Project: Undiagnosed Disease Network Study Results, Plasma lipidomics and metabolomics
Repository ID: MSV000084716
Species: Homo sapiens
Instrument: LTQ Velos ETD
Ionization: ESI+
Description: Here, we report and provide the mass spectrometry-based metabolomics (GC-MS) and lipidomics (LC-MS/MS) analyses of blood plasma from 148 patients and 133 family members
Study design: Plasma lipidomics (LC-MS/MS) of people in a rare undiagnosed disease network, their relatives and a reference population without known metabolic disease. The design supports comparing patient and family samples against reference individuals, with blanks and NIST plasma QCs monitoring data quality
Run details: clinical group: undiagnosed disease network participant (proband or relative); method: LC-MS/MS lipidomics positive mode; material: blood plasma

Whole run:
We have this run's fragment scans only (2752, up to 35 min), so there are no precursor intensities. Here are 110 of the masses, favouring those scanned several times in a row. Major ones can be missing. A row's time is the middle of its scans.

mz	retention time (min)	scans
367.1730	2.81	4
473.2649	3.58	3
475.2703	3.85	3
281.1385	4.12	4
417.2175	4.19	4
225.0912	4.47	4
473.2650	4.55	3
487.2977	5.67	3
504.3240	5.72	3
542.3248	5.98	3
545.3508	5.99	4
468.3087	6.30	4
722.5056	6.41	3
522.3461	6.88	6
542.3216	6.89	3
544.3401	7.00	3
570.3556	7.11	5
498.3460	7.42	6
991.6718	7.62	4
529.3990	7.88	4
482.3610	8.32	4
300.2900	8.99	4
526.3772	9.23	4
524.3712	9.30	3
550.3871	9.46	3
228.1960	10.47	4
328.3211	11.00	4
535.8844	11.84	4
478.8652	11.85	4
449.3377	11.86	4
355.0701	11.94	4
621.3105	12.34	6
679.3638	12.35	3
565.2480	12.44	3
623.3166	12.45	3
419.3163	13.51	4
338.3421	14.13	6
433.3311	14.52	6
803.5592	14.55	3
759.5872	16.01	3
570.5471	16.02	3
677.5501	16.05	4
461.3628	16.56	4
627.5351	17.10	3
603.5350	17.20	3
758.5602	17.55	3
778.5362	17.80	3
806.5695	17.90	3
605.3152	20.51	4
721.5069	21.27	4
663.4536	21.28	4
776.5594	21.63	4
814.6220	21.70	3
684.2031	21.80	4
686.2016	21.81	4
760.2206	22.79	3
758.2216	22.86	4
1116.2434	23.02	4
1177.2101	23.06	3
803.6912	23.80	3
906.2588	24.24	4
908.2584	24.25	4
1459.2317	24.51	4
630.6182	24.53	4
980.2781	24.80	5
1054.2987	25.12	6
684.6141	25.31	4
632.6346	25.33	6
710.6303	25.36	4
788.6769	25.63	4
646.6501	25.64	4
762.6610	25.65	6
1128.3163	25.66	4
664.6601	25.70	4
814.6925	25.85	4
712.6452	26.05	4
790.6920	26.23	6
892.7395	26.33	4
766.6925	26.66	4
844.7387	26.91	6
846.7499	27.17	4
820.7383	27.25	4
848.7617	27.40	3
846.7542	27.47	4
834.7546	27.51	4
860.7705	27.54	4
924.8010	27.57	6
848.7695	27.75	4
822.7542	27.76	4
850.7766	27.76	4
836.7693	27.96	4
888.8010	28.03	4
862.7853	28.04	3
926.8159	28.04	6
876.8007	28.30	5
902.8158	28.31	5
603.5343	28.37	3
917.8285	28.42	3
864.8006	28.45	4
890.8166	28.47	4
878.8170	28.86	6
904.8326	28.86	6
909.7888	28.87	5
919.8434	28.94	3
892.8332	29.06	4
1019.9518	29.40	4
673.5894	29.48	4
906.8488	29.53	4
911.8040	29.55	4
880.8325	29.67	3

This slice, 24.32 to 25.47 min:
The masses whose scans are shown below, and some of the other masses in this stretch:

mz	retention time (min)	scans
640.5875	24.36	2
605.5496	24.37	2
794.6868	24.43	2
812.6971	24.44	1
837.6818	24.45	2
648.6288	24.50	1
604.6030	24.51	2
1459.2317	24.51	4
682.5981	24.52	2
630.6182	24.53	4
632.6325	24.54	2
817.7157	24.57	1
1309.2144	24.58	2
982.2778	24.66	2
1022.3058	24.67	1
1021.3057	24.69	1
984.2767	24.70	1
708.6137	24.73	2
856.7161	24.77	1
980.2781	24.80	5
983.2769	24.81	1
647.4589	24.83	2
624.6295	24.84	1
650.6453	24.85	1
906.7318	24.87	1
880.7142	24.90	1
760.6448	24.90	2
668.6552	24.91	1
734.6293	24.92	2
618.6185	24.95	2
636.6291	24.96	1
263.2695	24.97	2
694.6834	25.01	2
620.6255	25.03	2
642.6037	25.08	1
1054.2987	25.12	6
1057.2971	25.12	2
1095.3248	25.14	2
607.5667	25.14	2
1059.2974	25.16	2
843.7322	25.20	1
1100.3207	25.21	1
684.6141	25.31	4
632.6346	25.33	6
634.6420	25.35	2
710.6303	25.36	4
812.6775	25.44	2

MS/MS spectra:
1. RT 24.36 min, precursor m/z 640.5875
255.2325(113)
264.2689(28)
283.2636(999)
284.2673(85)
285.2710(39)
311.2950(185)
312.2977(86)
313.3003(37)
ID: Ion formula probably C39H78NO5+.
Peak assignments:
  311.2950: C20H39O2+
  283.2636: C18H35O2+
  255.2325: C16H31O2+

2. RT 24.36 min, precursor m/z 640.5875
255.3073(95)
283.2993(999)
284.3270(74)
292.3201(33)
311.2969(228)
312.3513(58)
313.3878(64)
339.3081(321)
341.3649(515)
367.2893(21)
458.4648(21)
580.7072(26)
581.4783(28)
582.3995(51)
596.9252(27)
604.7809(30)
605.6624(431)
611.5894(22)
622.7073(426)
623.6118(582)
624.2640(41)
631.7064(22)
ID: The ion is C39H78NO5+.

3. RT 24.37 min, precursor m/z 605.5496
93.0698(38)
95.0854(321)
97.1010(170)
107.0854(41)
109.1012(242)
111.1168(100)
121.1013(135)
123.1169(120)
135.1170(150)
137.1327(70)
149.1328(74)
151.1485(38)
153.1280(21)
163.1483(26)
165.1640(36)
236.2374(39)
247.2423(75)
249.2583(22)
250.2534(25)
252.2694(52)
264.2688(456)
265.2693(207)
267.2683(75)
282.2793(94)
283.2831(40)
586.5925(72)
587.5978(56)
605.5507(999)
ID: Ion formula probably C39H73O4+. This scan alone may not settle the call. Estimated probability 0.71.
Peak assignments:
  605.5507: C39H73O4+ precursor
  267.2683: C18H35O+
  249.2583: C18H33+
  247.2423: C18H31+
  165.1640: C12H21+
  163.1483: C12H19+
  153.1280: C10H17O+
  151.1485: C11H19+
  149.1328: C11H17+
  137.1327: C10H17+
  135.1170: C10H15+
  123.1169: C9H15+
  121.1013: C9H13+
  111.1168: C8H15+
  109.1012: C8H13+
  107.0854: C8H11+
  97.1010: C7H13+
  95.0854: C7H11+
  93.0698: C7H9+

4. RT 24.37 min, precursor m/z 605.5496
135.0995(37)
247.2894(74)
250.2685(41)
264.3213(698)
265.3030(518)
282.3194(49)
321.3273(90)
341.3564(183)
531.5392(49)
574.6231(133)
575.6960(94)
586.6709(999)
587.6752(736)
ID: Ion formula probably C39H73O4+. This scan alone may not settle the call.

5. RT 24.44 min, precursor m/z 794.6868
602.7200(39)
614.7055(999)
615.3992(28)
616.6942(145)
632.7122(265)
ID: The ion is C48H92NO7+. This scan alone may not settle the call. Some main peaks are unassigned, so the spectrum may be mixed.

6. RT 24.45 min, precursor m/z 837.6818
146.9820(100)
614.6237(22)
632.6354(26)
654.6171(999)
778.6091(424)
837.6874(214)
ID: Likely the lipid SM 42:1;O2 (C47H95N2O6P, [M+Na]+). Estimated probability 0.83.
Peak assignments:
  837.6874: C47H95N2NaO6P+ precursor
  778.6091: C44H86NNaO6P+ loss of C3H9N
  146.9820: C2H5NaO4P+

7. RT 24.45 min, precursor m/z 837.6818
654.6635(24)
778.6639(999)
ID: The ion is C47H95N2NaO6P+. This scan alone may not settle the call.

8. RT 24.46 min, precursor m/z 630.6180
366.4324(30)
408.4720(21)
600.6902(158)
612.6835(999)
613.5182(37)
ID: Likely inorganic or metal-containing ion. Estimated probability 0.80.

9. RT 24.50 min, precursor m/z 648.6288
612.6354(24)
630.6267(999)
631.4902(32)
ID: The ion is C42H82NO3+. This scan alone may not settle the call.

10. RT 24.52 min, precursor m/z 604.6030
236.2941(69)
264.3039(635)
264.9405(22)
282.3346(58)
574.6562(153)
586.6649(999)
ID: Ion formula probably C40H78NO2+. This scan alone may not settle the call. Some main peaks are unassigned, so the spectrum may be mixed.

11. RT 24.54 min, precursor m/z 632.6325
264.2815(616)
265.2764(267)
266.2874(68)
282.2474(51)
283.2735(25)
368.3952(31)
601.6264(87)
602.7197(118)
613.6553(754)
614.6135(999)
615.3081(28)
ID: The ion is C42H82NO2+. This scan alone may not settle the call.

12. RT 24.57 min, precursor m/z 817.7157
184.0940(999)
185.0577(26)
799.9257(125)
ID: The ion is C47H98N2O6P+. This scan alone may not settle the call.

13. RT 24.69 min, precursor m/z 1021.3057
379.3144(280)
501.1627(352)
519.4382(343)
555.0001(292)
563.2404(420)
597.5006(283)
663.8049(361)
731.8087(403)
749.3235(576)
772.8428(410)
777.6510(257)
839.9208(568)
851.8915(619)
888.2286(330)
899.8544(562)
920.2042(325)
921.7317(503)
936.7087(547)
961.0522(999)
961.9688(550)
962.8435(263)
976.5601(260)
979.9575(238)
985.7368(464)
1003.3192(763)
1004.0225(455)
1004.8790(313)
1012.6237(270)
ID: Ion formula probably C47H54N2NaO22+. Another ion of the same compound would help confirm this. Some main peaks are unassigned, so the spectrum may be mixed.

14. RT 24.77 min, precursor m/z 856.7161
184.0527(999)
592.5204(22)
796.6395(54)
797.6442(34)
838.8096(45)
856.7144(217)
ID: Ion formula probably C50H99NO7P+. This scan alone may not settle the call. Estimated probability 0.72.

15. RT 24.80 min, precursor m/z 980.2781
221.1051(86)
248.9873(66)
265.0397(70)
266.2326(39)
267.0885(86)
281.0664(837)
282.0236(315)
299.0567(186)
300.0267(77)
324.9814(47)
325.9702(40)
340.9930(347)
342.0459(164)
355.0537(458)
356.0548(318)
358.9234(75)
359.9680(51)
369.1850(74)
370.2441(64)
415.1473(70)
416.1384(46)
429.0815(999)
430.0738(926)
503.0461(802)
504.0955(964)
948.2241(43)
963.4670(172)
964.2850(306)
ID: Likely formula C45H51NO22 ([M+Na]+, ion C45H51NNaO22+). This scan alone may not settle the call. Estimated probability 0.83.
Peak assignments:
  504.0955: C17H23NNaO15+
  430.0738: C18H17NNaO10+
  370.2441: C16H36NO8+
  369.1850: C26H25O2+
  342.0459: C13H12NO10+
  299.0567: C16H11O6+
  281.0664: C13H13O7+
  248.9873: C7H5O10+

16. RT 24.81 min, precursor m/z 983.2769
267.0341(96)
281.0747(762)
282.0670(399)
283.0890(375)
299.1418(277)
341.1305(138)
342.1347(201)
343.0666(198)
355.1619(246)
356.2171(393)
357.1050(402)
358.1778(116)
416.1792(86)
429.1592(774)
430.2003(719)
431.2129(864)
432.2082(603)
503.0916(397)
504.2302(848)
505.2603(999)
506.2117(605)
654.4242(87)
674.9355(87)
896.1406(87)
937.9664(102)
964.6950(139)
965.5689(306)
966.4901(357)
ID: Likely siloxane background ion. This scan alone may not settle the call. Estimated probability 0.93.

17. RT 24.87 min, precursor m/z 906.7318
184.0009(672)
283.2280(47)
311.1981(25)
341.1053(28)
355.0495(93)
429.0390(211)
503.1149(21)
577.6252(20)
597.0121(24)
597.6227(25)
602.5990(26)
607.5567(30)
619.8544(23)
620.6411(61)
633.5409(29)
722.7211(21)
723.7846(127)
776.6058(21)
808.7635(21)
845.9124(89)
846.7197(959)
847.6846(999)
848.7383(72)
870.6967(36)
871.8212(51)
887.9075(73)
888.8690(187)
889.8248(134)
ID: Tentatively the lipid PC O-46:5 (C54H100NO7P, [M+H]+). This scan alone may not settle the call. Estimated probability 0.70.
Peak assignments:
  847.6846: C51H94NO6P+•
  283.2280: C17H31O3+
  184.0009: C3H7NO6P+

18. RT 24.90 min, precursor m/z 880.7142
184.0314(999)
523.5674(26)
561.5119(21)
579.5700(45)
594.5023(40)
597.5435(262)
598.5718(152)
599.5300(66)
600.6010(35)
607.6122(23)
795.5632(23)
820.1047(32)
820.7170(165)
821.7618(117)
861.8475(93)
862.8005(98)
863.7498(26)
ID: Likely the lipid PC O-44:4 (C52H98NO7P, [M+H]+). This scan alone may not settle the call. Estimated probability 0.75.
Peak assignments:
  594.5023: C36H69NO3P+
  579.5700: C38H75O3+

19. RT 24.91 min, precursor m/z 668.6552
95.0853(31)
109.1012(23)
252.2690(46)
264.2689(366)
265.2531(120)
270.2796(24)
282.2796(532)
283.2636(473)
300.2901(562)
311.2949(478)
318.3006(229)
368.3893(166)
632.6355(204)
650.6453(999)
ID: Likely the lipid Cer 42:0;O3 (C42H85NO4, [M+H]+). Estimated probability 0.75.
Peak assignments:
  650.6453: C42H84NO3+ loss of H2O
  632.6355: C42H82NO2+ loss of 2 H2O
  368.3893: C24H50NO+
  318.3006: C18H40NO3+
  311.2949: C20H39O2+
  300.2901: C18H38NO2+
  283.2636: C18H35O2+
  282.2796: C18H36NO+
  265.2531: C18H33O+
  264.2689: C18H34N+
  252.2690: C17H34N+

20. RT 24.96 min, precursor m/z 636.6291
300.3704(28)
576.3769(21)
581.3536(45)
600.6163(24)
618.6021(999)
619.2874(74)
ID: Ion formula probably C41H82NO3+. This scan alone may not settle the call. Some main peaks are unassigned, so the spectrum may be mixed.

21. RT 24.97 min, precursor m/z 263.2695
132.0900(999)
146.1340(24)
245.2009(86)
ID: Ion formula probably C14H35N2O2+. This scan alone may not settle the call.

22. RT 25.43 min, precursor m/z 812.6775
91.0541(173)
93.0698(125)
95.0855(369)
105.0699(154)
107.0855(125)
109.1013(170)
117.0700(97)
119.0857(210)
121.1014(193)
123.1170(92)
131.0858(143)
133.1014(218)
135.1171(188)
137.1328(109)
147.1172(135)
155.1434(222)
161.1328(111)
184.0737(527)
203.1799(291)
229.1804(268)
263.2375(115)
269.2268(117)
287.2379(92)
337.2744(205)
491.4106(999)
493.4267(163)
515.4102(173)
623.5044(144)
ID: Lipid: TG 48:6 (C51H86O6, [M+NH4]+).
Peak assignments:
  623.5044: C41H67O4+ loss of C10H23NO2
  515.4102: C33H55O4+
  493.4267: C31H57O4+
  491.4106: C31H55O4+
  337.2744: C21H37O3+
  287.2379: C20H31O+
  269.2268: C20H29+
  263.2375: C18H31O+
  229.1804: C13H25O3+
  203.1799: C15H23+
  161.1328: C12H17+
  155.1434: C10H19O+
  147.1172: C11H15+
  137.1328: C10H17+
  135.1171: C10H15+
  133.1014: C10H13+
  131.0858: C10H11+
  123.1170: C9H15+
  121.1014: C9H13+
  119.0857: C9H11+
  117.0700: C9H9+
  109.1013: C8H13+
  107.0855: C8H11+
  105.0699: C8H9+
  95.0855: C7H11+
  93.0698: C7H9+
  91.0541: C7H7+

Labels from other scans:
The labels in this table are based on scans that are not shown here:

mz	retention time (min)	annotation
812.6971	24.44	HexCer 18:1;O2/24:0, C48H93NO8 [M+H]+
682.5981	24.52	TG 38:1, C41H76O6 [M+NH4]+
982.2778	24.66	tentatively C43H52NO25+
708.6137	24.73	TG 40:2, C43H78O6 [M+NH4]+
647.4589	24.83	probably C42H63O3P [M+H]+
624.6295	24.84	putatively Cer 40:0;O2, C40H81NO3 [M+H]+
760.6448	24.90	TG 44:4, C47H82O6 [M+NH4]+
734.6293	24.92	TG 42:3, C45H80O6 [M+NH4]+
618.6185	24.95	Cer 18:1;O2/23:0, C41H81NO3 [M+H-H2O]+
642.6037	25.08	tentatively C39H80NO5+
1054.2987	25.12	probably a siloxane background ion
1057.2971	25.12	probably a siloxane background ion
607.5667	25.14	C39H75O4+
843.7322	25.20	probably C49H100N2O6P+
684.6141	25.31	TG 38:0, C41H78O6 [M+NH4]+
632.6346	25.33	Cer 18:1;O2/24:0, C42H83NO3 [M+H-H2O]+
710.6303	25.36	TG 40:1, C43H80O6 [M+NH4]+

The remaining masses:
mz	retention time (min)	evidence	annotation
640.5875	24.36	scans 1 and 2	tentatively C39H78NO5+
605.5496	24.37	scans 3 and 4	tentatively C39H73O4+
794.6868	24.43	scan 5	probably C48H92NO7+ (the spectrum may be mixed)
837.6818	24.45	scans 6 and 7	likely SM 42:1;O2, C47H95N2O6P [M+Na]+
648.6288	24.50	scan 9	probably C42H82NO3+
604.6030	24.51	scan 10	tentatively C40H78NO2+ (the spectrum may be mixed)
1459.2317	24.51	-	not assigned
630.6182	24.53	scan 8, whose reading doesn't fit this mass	not assigned
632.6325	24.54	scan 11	probably C42H82NO2+
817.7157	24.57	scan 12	probably C47H98N2O6P+
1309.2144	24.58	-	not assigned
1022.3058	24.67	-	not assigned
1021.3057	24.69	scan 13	tentatively C47H54N2NaO22+ (the spectrum may be mixed)
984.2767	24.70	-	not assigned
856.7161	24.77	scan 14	tentatively C50H99NO7P+
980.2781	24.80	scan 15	probably C45H51NO22 [M+Na]+
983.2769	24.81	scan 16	probably a siloxane background ion
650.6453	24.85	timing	probably [M+H-H2O]+ of the molecule that gives 668.6552 (likely Cer 42:0;O3)
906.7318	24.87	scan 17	tentatively PC O-46:5, C54H100NO7P [M+H]+
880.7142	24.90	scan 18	likely PC O-44:4, C52H98NO7P [M+H]+
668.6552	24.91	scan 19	likely Cer 42:0;O3, C42H85NO4 [M+H]+
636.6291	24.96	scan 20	tentatively C41H82NO3+ (the spectrum may be mixed)
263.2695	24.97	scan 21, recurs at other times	tentatively C14H35N2O2+ (perhaps background, or a peak's tail)
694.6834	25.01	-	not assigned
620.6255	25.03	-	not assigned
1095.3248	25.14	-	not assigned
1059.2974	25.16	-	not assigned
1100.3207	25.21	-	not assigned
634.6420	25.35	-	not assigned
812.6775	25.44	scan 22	TG 48:6, C51H86O6 [M+NH4]+

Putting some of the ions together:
- At 24.91 min, 2 masses probably come from one molecule, likely Cer 42:0;O3 (C42H85NO4): 668.6552 [M+H]+ and 650.6453 [M+H-H2O]+.